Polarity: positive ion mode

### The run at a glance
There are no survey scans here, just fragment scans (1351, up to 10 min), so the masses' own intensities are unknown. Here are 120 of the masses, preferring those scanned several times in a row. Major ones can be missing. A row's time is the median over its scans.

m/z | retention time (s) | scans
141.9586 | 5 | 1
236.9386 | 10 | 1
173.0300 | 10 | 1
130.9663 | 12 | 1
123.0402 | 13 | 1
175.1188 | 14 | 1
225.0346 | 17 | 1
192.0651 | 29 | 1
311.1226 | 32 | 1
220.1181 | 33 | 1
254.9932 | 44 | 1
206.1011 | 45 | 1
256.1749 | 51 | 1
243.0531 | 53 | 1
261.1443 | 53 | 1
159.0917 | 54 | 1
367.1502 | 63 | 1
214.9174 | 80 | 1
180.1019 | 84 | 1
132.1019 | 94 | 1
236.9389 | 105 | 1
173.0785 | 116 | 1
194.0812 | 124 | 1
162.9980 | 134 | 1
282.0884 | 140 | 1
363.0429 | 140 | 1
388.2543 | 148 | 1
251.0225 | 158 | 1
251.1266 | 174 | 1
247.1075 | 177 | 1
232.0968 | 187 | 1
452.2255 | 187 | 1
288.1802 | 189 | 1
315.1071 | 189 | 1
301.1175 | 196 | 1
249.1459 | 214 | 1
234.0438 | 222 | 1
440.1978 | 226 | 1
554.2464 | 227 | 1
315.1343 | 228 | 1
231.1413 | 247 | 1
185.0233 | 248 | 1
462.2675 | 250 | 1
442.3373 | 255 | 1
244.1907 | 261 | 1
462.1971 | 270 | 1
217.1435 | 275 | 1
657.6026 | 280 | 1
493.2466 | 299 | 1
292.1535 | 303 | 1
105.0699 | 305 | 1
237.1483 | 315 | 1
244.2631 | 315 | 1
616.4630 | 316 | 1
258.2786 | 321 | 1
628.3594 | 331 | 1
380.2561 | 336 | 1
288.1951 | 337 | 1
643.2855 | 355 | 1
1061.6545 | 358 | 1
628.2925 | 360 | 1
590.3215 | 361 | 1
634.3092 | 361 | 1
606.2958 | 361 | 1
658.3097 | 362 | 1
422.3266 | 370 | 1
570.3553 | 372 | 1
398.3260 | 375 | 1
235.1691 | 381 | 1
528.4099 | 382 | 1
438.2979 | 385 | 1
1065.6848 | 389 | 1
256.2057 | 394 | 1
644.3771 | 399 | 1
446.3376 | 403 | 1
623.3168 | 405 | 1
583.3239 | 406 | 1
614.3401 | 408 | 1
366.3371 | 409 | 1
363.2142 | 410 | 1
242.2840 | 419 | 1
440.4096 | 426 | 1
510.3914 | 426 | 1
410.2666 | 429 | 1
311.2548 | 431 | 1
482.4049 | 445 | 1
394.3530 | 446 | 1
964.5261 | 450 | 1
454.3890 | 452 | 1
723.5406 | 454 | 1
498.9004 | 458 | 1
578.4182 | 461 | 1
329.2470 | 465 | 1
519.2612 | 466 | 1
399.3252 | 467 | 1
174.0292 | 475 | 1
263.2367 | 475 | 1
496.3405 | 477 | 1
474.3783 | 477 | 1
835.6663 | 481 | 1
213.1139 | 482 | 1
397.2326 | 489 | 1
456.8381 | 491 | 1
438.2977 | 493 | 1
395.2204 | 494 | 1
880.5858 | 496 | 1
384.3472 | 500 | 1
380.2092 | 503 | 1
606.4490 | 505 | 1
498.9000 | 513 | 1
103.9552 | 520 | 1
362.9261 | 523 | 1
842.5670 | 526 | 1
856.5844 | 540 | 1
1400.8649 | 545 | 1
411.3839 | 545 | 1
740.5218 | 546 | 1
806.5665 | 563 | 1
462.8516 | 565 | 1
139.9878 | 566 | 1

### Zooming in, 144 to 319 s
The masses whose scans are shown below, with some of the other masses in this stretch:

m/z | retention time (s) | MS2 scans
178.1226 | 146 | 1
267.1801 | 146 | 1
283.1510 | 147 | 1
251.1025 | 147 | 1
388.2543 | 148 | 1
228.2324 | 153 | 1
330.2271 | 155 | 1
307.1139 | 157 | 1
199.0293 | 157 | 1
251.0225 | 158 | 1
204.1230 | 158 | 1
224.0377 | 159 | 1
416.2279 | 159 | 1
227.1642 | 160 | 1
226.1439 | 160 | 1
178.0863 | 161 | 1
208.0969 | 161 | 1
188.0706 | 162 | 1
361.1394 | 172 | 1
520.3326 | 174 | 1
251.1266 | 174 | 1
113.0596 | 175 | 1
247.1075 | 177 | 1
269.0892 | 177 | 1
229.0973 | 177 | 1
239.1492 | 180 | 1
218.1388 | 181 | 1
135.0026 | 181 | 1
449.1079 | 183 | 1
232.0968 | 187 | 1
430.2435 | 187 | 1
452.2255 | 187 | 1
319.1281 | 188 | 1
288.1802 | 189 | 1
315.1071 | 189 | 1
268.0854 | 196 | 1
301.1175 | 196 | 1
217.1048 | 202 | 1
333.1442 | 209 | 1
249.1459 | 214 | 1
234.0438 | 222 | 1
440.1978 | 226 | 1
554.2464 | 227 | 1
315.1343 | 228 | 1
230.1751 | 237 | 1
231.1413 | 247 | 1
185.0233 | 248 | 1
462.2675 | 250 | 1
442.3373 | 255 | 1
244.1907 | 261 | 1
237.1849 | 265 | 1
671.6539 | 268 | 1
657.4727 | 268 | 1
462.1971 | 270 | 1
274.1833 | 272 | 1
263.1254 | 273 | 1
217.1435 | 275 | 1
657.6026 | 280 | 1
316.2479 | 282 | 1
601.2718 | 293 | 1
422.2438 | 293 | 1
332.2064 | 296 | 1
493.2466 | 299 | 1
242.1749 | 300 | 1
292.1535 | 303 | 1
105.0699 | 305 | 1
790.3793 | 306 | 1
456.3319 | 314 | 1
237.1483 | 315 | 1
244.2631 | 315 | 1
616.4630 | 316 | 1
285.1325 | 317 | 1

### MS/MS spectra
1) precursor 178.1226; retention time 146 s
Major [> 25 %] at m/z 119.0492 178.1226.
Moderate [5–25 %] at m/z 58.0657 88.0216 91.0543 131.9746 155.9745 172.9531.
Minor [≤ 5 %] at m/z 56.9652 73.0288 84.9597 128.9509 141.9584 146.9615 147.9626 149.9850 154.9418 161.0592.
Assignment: The ion is C11H16NO+.
Possible structures for C11H16NO [M]+ (probability):
- trimethyl(phenacyl)azanium, C[N+](C)(C)CC(=O)c1ccccc1, p=0.26
- (2-formylphenyl)methyl-trimethylazanium, C[N+](C)(C)Cc1ccccc1C=O, p=0.26
- (3-formylphenyl)methyl-trimethylazanium, C[N+](C)(C)Cc1cccc(C=O)c1, p=0.10
- (4-formylphenyl)methyl-trimethylazanium, C[N+](C)(C)Cc1ccc(C=O)cc1, p=0.06
- other, p=0.32
Peak assignments:
- 58.0657 C3H8N+ loss of C8H8O
- 91.0543 C7H7+ loss of C4H9NO
- 119.0492 C8H7O+ loss of C3H9N
- 178.1226 C11H16NO+ (precursor)

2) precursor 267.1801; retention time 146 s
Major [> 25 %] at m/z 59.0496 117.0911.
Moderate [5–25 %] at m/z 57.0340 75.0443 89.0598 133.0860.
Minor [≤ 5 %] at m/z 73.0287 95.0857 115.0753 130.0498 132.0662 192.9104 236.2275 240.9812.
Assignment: Ion C12H27O6+, likely [M+H]+ of C12H26O6; structure open.
Possible structures for C12H26O6 [M+H]+ (probability):
- 3-[2-[2-(2-hydroxypropoxy)propoxy]propoxy]propane-1,2-diol, CC(O)COC(C)COC(C)COCC(O)CO, p=0.16
- CC(CO)OCC(C)OCC(C)OCC(O)CO, p=0.12
- OCCCOCCCOCCCOCC(O)CO (in silico), p=0.07
- CC(O)COC(CO)COC(C)COC(C)CO (in silico), p=0.03
- other, p=0.62
Peak assignments:
- 57.0340 C3H5O+
- 59.0496 C3H7O+
- 73.0287 C3H5O2+
- 75.0443 C3H7O2+ loss of C9H20O4
- 89.0598 C4H9O2+ loss of C8H18O4
- 117.0911 C6H13O2+ loss of C6H14O4
- 133.0860 C6H13O3+ loss of C6H14O3

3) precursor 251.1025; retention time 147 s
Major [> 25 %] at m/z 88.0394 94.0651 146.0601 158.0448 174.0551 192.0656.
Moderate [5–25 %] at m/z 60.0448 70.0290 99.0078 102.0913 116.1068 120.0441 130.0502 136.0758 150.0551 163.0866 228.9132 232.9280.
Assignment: Level 2: C12H14N2O4 | [M+H]+ | CC(=O)NC(CC(=O)c1ccccc1N)C(=O)O.
Peak assignments:
- 60.0448 C2H6NO+ loss of C10H9NO3
- 70.0290 C3H4NO+ loss of C9H11NO3
- 88.0394 C3H6NO2+ loss of C9H9NO2
- 94.0651 C6H8N+ (*c1ccccc1N)
- 99.0078 C4H3O3+ loss of C8H12N2O
- 120.0441 C7H6NO+ (*C(=O)c1ccccc1N)
- 130.0502 C5H8NO3+ (*CC(NC(C)=O)C(=O)O)
- 136.0758 C8H10NO+ (*CC(=O)c1ccccc1N)
- 146.0601 C9H8NO+ loss of C3H7NO3
- 150.0551 C8H8NO2+ loss of C4H7NO2
- 158.0448 C6H8NO4+ (*C(=O)CC(NC(C)=O)C(=O)O)
- 163.0866 C9H11N2O+ loss of C3H4O3
- 174.0551 C10H8NO2+ loss of C2H7NO2
- 192.0656 C10H10NO3+ (*C(CC(=O)c1ccccc1N)C(=O)O)

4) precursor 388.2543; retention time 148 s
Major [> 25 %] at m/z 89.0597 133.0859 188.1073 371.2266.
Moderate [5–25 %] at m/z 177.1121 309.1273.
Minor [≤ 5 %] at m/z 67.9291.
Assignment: The ion is C16H38NO9+. Likely class: Organooxygen compounds.
Peak assignments:
- 89.0597 C4H9O2+
- 133.0859 C6H13O3+
- 177.1121 C8H17O4+
- 188.1073 C12H14NO+
- 371.2266 C16H35O9+ loss of NH3

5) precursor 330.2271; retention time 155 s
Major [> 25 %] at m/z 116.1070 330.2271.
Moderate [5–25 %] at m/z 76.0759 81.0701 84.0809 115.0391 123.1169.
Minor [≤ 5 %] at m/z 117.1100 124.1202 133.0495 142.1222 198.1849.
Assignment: Ion C17H32NO5+, likely [M+H]+ of C17H31NO5; structure open.
Possible structures for C17H31NO5 [M+H]+ (probability):
- COCCN1C(C)(C)CC(OC(=O)CCCC(=O)O)CC1(C)C (in silico), p=0.09
- COCCN1C(C)(C)CC(OC(=O)CCC(=O)OC)CC1(C)C (in silico), p=0.06
- other, p=0.85
Peak assignments:
- 76.0759 C3H10NO+
- 81.0701 C6H9+
- 84.0809 C5H10N+
- 115.0391 C5H7O3+
- 116.1070 C6H14NO+
- 123.1169 C9H15+
- 330.2271 C17H32NO5+ (precursor)

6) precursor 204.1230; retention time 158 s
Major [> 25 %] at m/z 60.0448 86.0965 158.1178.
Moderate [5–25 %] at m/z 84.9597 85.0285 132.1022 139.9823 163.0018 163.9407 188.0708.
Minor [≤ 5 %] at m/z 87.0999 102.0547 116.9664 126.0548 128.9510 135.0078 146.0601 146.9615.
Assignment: The ion is C9H18NO4+.
Peak assignments:
- 60.0448 C2H6NO+ loss of C7H12O3
- 85.0285 C4H5O2+ loss of C5H13NO2
- 86.0965 C5H12N+ loss of C4H6O4
- 132.1022 C6H14NO2+ loss of C3H4O2
- 158.1178 C8H16NO2+ loss of CH2O2

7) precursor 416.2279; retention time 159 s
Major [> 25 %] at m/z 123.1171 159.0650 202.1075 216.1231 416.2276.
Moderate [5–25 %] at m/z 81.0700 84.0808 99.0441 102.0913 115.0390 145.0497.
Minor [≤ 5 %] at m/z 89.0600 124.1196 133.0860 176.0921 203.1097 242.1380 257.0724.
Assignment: Ion C20H34NO8+, likely [M+H]+ of C20H33NO8; structure open.
Peak assignments:
- 81.0700 C6H9+
- 84.0808 C5H10N+
- 89.0600 C4H9O2+
- 99.0441 C5H7O2+
- 102.0913 C5H12NO+
- 115.0390 C5H7O3+
- 123.1171 C9H15+
- 133.0860 C6H13O3+
- 145.0497 C6H9O4+
- 159.0650 C7H11O4+
- 176.0921 C7H14NO4+
- 202.1075 C9H16NO4+
- 216.1231 C10H18NO4+
- 416.2276 C20H34NO8+ (precursor)

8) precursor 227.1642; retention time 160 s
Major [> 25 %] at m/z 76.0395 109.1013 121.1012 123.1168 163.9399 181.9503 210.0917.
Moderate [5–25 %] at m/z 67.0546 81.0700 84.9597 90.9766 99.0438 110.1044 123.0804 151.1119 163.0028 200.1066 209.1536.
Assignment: The ion is C13H23O3+.
Peak assignments:
- 67.0546 C5H7+ loss of C8H16O3
- 81.0700 C6H9+ loss of C7H14O3
- 99.0438 C5H7O2+ loss of C8H16O
- 109.1013 C8H13+ loss of C5H10O3
- 121.1012 C9H13+ loss of C4H10O3
- 123.0804 C8H11O+ loss of C5H12O2
- 123.1168 C9H15+ loss of C4H8O3
- 151.1119 C10H15O+ loss of C3H8O2
- 209.1536 C13H21O2+ loss of H2O

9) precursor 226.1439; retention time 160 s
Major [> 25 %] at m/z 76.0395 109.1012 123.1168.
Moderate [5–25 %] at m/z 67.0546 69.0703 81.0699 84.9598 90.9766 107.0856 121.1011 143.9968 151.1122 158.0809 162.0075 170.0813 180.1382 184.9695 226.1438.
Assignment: The ion is C12H20NO3+. Likely class: Carboxylic acids and derivatives.
Peak assignments:
- 67.0546 C5H7+ loss of C7H13NO3
- 69.0703 C5H9+ loss of C7H11NO3
- 76.0395 C2H6NO2+ loss of C10H14O
- 81.0699 C6H9+ loss of C6H11NO3
- 107.0856 C8H11+ loss of C4H9NO3
- 109.1012 C8H13+ loss of C4H7NO3
- 121.1011 C9H13+ loss of C3H7NO3
- 123.1168 C9H15+ loss of C3H5NO3
- 151.1122 C10H15O+ loss of C2H5NO2
- 158.0809 C7H12NO3+ loss of C5H8
- 170.0813 C8H12NO3+ loss of C4H8
- 180.1382 C11H18NO+ loss of CH2O2
- 226.1438 C12H20NO3+ (precursor)

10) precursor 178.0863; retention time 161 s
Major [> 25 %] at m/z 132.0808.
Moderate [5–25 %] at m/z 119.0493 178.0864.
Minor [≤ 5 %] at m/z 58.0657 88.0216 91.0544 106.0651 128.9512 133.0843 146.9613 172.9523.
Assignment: Ion C10H12NO2+, likely [M+H]+ of C10H11NO2; structure open.
Possible structures for C10H11NO2 [M+H]+ (probability):
- 1,2,3,4-Tetrahydroisoquinoline-3-carboxylic acid, O=C(O)C1Cc2ccccc2CN1, p=0.12
- O=C(O)C1NCCc2ccccc21, p=0.03
- other, p=0.85
Peak assignments:
- 119.0493 C8H7O+ loss of C2H5NO
- 132.0808 C9H10N+ loss of CH2O2
- 178.0864 C10H12NO2+ (precursor)

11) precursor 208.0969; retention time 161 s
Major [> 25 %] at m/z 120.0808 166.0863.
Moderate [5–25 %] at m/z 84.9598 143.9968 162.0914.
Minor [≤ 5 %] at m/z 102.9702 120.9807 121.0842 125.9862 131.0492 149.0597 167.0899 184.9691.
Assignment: Level 2: N-acetylphenylalanine | C11H13NO3 | [M+H]+ | CC(=O)NC(Cc1ccccc1)C(=O)O. Compound class: Carboxylic acids and derivatives.
Peak assignments:
- 120.0808 C8H10N+ phenylalanine immonium
- 131.0492 C9H7O+ loss of C2H7NO2
- 149.0597 C9H9O2+ (*C(Cc1ccccc1)C(=O)O)
- 162.0914 C10H12NO+ loss of CH2O2
- 166.0863 C9H12NO2+ loss of C2H2O

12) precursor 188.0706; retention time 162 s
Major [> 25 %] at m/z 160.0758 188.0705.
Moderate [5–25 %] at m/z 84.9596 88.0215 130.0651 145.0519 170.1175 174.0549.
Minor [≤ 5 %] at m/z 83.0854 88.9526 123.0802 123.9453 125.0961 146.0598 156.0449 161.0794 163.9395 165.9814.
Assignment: The ion is C11H10NO2+.
Peak assignments:
- 130.0651 C9H8N+ loss of C2H2O2
- 146.0598 C9H8NO+ loss of C2H2O
- 160.0758 C10H10NO+ loss of CO
- 174.0549 C10H8NO2+ loss of CH2
- 188.0705 C11H10NO2+ (precursor)

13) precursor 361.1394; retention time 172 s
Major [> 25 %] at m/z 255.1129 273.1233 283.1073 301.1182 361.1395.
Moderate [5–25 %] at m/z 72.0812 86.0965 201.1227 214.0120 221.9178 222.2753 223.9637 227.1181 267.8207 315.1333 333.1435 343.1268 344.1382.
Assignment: Ion C18H21N2O6+, likely [M+H]+ of C18H20N2O6; structure open.
Possible structures for C18H20N2O6 [M+H]+ (probability):
- CC1=C(CCC(=O)O)C(=Cc2[nH]c(C=O)c(C)c2CCC(=O)O)NC1=O (in silico), p=0.09
- Cc1c(-c2[nH]c(C=O)c(CCC(=O)O)c2C)[nH]c(C=O)c1CCC(=O)O (in silico), p=0.03
- Cc1c(C=O)[nH]c(-c2[nH]c(C=O)c(C)c2CCC(=O)O)c1CCC(=O)O (in silico), p=0.03
- other, p=0.85
Peak assignments:
- 72.0812 C4H10N+
- 86.0965 C5H12N+
- 227.1181 C14H15N2O+ loss of C4H6O5
- 255.1129 C15H15N2O2+ loss of C3H6O4
- 273.1233 C15H17N2O3+ loss of C3H4O3
- 283.1073 C16H15N2O3+ loss of C2H6O3
- 301.1182 C16H17N2O4+ loss of C2H4O2
- 315.1333 C17H19N2O4+ loss of CH2O2
- 333.1435 C17H21N2O5+ loss of CO
- 361.1395 C18H21N2O6+ (precursor)

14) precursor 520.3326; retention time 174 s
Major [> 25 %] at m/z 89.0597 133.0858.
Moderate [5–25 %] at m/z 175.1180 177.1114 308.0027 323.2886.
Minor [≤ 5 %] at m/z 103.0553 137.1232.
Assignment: [M+NH4]+ of C22H46O12: undecaethylene glycol, OCCOCCOCCOCCOCCOCCOCCOCCOCCOCCOCCO. Likely class: Organooxygen compounds.
Possible structures for C22H46O12 [M+NH4]+ (probability):
- undecaethylene glycol, OCCOCCOCCOCCOCCOCCOCCOCCOCCOCCOCCO, p=0.94
- other, p=0.06
Peak assignments:
- 89.0597 C4H9O2+ (*CCOCCO)
- 133.0858 C6H13O3+ (*CCOCCOCCO)
- 177.1114 C8H17O4+ (*CCOCCOCCOCCO)

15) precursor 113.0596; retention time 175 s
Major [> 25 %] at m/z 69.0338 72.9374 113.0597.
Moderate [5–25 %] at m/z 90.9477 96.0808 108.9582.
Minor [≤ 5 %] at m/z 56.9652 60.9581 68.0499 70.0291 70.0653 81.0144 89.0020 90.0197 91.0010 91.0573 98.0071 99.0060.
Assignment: The ion is C6H9O2+.
Possible structures for C6H10O3 [M+H-H2O]+ (probability):
- (Hydroxyethyl)methacrylate, C=C(C)C(=O)OCCO, p=0.46
- other, p=0.54
Peak assignments:
- 69.0338 C4H5O+ loss of C2H4O
- 113.0597 C6H9O2+ (precursor)

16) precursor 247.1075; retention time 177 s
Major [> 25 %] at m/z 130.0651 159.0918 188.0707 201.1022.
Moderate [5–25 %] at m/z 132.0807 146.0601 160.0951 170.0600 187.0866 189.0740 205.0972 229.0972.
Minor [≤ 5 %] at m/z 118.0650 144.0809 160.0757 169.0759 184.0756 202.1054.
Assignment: Level 2: N-Acetyltryptophan | C13H14N2O3 | [M+H]+ | CC(=O)NC(Cc1c[nH]c2ccccc12)C(=O)O Isomers are not excluded.
Peak assignments:
- 118.0650 C8H8N+ (*c1c[nH]c2ccccc12)
- 130.0651 C9H8N+ indolylmethyl (quinolinium)
- 132.0807 C9H10N+ (*Cc1c[nH]c2ccccc12)
- 144.0809 C10H10N+ loss of C3H5NO3
- 146.0601 C9H8NO+ loss of C4H7NO2
- 159.0918 C10H11N2+ tryptophan immonium
- 160.0757 C10H10NO+ loss of C3H5NO2
- 169.0759 C11H9N2+ loss of C2H6O3
- 170.0600 C11H8NO+ loss of C2H7NO2
- 184.0756 C12H10NO+ loss of CH5NO2
- 187.0866 C11H11N2O+ loss of C2H4O2
- 188.0707 C11H10NO2+ (*C(Cc1c[nH]c2ccccc12)C(=O)O)
- 201.1022 C12H13N2O+ loss of CH2O2
- 205.0972 C11H13N2O2+ loss of C2H2O
- 229.0972 C13H13N2O2+ loss of H2O

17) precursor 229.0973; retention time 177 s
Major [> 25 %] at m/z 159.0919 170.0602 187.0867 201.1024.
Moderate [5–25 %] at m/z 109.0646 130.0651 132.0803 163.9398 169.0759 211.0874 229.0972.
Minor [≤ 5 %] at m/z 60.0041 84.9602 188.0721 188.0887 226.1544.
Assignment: Comes out with scan 16, and the two masses fit one molecule, C13H14N2O3, as [M+H]+ there and [M+H-H2O]+ here. [M+H-H2O]+ of N-Acetyltryptophan (C13H14N2O3); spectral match. CC(=O)NC(Cc1c[nH]c2ccccc12)C(=O)O.
Peak assignments:
- 130.0651 C9H8N+ indolylmethyl (quinolinium)
- 132.0803 C9H10N+ (*Cc1c[nH]c2ccccc12)
- 159.0919 C10H11N2+ tryptophan immonium
- 169.0759 C11H9N2+ loss of C2H4O2
- 170.0602 C11H8NO+ loss of C2H5NO
- 187.0867 C11H11N2O+ loss of C2H2O
- 201.1024 C12H13N2O+ loss of CO
- 211.0874 C13H11N2O+ loss of H2O
- 229.0972 C13H13N2O2+ (precursor)

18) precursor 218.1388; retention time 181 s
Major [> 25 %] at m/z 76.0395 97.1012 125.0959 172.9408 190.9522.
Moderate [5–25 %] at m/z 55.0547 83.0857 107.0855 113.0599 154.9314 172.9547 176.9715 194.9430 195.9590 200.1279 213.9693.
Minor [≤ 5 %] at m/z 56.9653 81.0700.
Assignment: The ion is C10H20NO4+. Likely class: Carboxylic acids and derivatives.
Peak assignments:
- 55.0547 C4H7+ loss of C6H13NO4
- 76.0395 C2H6NO2+ loss of C8H14O2
- 81.0700 C6H9+ loss of C4H11NO4
- 83.0857 C6H11+ loss of C4H9NO4
- 97.1012 C7H13+ loss of C3H7NO4
- 107.0855 C8H11+
- 113.0599 C6H9O2+ loss of C4H11NO2
- 125.0959 C8H13O+ loss of C2H7NO3
- 200.1279 C10H18NO3+ loss of H2O

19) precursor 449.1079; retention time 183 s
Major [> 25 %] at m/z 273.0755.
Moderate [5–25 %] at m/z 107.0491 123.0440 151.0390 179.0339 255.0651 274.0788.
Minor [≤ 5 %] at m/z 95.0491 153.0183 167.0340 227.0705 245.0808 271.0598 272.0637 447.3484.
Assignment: The ion is C21H21O11+.
Peak assignments:
- 107.0491 C7H7O+
- 123.0440 C7H7O2+
- 151.0390 C8H7O3+
- 179.0339 C9H7O4+
- 255.0651 C15H11O4+ loss of C6H10O7
- 273.0755 C15H13O5+ loss of C6H8O6

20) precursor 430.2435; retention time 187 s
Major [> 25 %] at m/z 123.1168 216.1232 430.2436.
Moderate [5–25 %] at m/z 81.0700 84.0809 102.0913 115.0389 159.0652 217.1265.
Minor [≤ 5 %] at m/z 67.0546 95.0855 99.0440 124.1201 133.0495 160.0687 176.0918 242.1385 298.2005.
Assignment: The ion is C21H36NO8+. Likely class: Carboxylic acids and derivatives.
Peak assignments:
- 81.0700 C6H9+
- 84.0809 C5H10N+
- 99.0440 C5H7O2+
- 102.0913 C5H12NO+
- 115.0389 C5H7O3+
- 123.1168 C9H15+
- 159.0652 C7H11O4+
- 176.0918 C7H14NO4+
- 216.1232 C10H18NO4+
- 430.2436 C21H36NO8+ (precursor)

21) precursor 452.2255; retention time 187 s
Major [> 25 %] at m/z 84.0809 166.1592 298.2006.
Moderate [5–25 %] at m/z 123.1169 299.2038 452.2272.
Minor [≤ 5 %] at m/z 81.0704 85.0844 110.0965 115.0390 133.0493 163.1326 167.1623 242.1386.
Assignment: [M+Na]+ of C21H35NO8; best candidate, uncertain: COC(=O)CCC(=O)OCCN1C(C)(C)CC(OC(=O)CCC(=O)OC)CC1(C)C.
Possible structures for C21H35NO8 [M+Na]+ (probability):
- COC(=O)CCC(=O)OCCN1C(C)(C)CC(OC(=O)CCC(=O)OC)CC1(C)C, p=0.52
- other, p=0.48
Peak assignments:
- 84.0809 C5H10N+
- 110.0965 C7H12N+
- 123.1169 C9H15+
- 166.1592 C11H20N+
- 298.2006 C16H28NO4+ loss of C5H7NaO4
- 452.2272 C21H35NNaO8+ (precursor)

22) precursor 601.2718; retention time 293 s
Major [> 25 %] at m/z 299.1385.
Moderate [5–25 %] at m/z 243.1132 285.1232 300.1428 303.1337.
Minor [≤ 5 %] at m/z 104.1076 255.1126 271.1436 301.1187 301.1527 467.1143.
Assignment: Candidate ion formulas, none certain: C26H41N4O12+ 0.12. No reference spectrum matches.

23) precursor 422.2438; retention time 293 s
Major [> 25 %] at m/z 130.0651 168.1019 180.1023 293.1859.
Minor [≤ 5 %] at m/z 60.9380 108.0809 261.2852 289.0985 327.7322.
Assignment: Ion C25H32N3O3+, likely [M+H]+ of C25H31N3O3; structure open.
Peak assignments:
- 130.0651 C9H8N+
- 168.1019 C9H14NO2+
- 180.1023 C10H14NO2+
- 293.1859 C16H25N2O3+ loss of C9H7N

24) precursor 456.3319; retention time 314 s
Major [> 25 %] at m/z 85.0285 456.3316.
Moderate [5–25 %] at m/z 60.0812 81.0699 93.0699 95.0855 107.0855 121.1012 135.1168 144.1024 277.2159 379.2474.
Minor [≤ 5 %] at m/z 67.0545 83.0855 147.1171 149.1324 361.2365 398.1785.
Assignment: [M+H]+ of CAR 18:2;O2, C25H45NO6 (rule-based lipid annotation).
Peak assignments:
- 60.0812 C3H10N+
- 67.0545 C5H7+
- 81.0699 C6H9+
- 85.0285 C4H5O2+
- 93.0699 C7H9+
- 95.0855 C7H11+
- 107.0855 C8H11+
- 121.1012 C9H13+
- 135.1168 C10H15+
- 144.1024 C7H14NO2+
- 147.1171 C11H15+
- 149.1324 C11H17+
- 277.2159 C18H29O2+ loss of C7H17NO4
- 361.2365 C22H33O4+
- 379.2474 C22H35O5+
- 456.3316 C25H46NO6+ (precursor)

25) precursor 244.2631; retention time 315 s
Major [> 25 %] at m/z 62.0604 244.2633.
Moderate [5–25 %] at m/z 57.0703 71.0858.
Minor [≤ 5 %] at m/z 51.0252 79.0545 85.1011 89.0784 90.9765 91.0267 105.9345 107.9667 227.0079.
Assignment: Ion C15H34NO+, likely [M+H]+ of C15H33NO; structure open.
Possible structures for C15H33NO [M+H]+ (probability):
- 2-(tridecan-2-ylamino)ethanol, CCCCCCCCCCCC(C)NCCO, p=0.13
- other, p=0.87
Peak assignments:
- 57.0703 C4H9+ loss of C11H25NO
- 62.0604 C2H8NO+ loss of C13H26
- 71.0858 C5H11+ loss of C10H23NO
- 85.1011 C6H13+ loss of C9H21NO
- 244.2633 C15H34NO+ (precursor)

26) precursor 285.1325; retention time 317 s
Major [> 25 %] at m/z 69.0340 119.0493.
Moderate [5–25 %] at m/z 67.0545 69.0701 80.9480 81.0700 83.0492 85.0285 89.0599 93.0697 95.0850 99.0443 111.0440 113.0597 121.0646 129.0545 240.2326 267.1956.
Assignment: The ion is C14H21O6+. Another ion of the same compound would help confirm this.
Peak assignments:
- 67.0545 C5H7+
- 69.0340 C4H5O+
- 69.0701 C5H9+
- 81.0700 C6H9+
- 83.0492 C5H7O+
- 85.0285 C4H5O2+
- 89.0599 C4H9O2+ loss of C10H12O4
- 93.0697 C7H9+ loss of C7H12O6
- 95.0850 C7H11+ loss of C7H10O6
- 99.0443 C5H7O2+ loss of C9H14O4
- 111.0440 C6H7O2+ loss of C8H14O4
- 113.0597 C6H9O2+ loss of C8H12O4
- 119.0493 C8H7O+ loss of C6H14O5
- 121.0646 C8H9O+ loss of C6H12O5
- 129.0545 C6H9O3+ loss of C8H12O3

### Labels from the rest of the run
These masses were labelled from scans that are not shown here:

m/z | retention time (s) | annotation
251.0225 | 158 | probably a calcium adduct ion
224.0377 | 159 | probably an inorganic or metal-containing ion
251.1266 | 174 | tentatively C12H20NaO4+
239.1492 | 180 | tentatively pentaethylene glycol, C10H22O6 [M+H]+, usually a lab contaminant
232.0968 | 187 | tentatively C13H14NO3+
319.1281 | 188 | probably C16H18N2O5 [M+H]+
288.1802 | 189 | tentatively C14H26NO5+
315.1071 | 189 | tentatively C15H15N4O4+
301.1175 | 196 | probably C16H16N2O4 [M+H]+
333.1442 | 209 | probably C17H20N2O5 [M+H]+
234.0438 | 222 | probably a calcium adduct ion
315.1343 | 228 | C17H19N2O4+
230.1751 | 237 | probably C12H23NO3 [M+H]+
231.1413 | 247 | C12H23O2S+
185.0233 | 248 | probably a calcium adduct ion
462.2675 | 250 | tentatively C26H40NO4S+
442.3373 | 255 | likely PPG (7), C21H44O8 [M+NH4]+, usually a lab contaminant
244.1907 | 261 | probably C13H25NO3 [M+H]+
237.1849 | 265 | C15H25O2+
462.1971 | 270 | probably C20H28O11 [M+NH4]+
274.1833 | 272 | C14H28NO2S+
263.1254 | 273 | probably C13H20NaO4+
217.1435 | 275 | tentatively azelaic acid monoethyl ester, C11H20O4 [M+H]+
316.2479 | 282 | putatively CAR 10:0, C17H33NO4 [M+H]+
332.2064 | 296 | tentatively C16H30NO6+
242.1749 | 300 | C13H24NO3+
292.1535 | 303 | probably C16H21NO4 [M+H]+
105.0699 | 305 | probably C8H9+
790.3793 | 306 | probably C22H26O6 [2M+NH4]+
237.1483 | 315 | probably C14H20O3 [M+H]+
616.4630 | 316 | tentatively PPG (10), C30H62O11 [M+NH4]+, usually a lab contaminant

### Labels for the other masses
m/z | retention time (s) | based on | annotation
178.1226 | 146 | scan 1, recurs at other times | C11H16NO+ (perhaps background, or a peak's tail)
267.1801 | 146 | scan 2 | probably C12H26O6 [M+H]+
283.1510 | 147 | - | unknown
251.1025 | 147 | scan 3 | putatively CC(=O)NC(CC(=O)c1ccccc1N)C(=O)O, C12H14N2O4 [M+H]+
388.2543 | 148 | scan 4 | C16H38NO9+
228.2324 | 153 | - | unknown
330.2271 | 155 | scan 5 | probably C17H31NO5 [M+H]+
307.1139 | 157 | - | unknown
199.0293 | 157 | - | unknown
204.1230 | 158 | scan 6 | C9H18NO4+
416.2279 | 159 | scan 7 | probably C20H33NO8 [M+H]+
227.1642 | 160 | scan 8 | C13H23O3+
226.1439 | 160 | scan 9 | C12H20NO3+
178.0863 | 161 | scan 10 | probably C10H11NO2 [M+H]+
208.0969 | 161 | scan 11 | putatively N-acetylphenylalanine, C11H13NO3 [M+H]+
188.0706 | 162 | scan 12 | C11H10NO2+
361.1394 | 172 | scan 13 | probably C18H20N2O6 [M+H]+
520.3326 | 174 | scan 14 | undecaethylene glycol, C22H46O12 [M+NH4]+, usually a lab contaminant
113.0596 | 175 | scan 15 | C6H9O2+
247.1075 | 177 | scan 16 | putatively N-Acetyltryptophan, C13H14N2O3 [M+H]+
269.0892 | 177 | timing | probably [M+Na]+ of the molecule that gives 247.1075 (putatively N-Acetyltryptophan)
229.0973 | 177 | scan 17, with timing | probably [M+H-H2O]+ of the molecule that gives 247.1075 (putatively N-Acetyltryptophan)
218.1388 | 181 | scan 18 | C10H20NO4+
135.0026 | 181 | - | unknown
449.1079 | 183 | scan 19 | C21H21O11+
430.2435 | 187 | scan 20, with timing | probably [M+H]+ of the molecule that gives 452.2255 (C21H35NO8), usually a lab contaminant
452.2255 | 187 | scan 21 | tentatively COC(=O)CCC(=O)OCCN1C(C)(C)CC(OC(=O)CCC(=O)OC)CC1(C)C, C21H35NO8 [M+Na]+, usually a lab contaminant
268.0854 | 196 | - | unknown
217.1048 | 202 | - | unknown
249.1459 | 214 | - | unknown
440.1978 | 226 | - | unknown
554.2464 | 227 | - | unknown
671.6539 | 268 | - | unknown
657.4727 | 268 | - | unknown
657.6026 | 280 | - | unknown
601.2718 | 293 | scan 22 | unknown
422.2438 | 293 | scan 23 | probably C25H31N3O3 [M+H]+
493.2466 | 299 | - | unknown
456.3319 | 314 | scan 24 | CAR 18:2;O2, C25H45NO6 [M+H]+
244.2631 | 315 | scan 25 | probably C15H33NO [M+H]+
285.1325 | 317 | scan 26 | probably C14H21O6+

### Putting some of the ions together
- At 177 s, 3 masses probably come from one molecule, putatively N-Acetyltryptophan (C13H14N2O3): 247.1075 [M+H]+, 269.0892 [M+Na]+ and 229.0973 [M+H-H2O]+.
- At 187 s, 2 masses probably come from one molecule, tentatively COC(=O)CCC(=O)OCCN1C(C)(C)CC(OC(=O)CCC(=O)OC)CC1(C)C (C21H35NO8), usually a lab contaminant: 452.2255 [M+Na]+ and 430.2435 [M+H]+.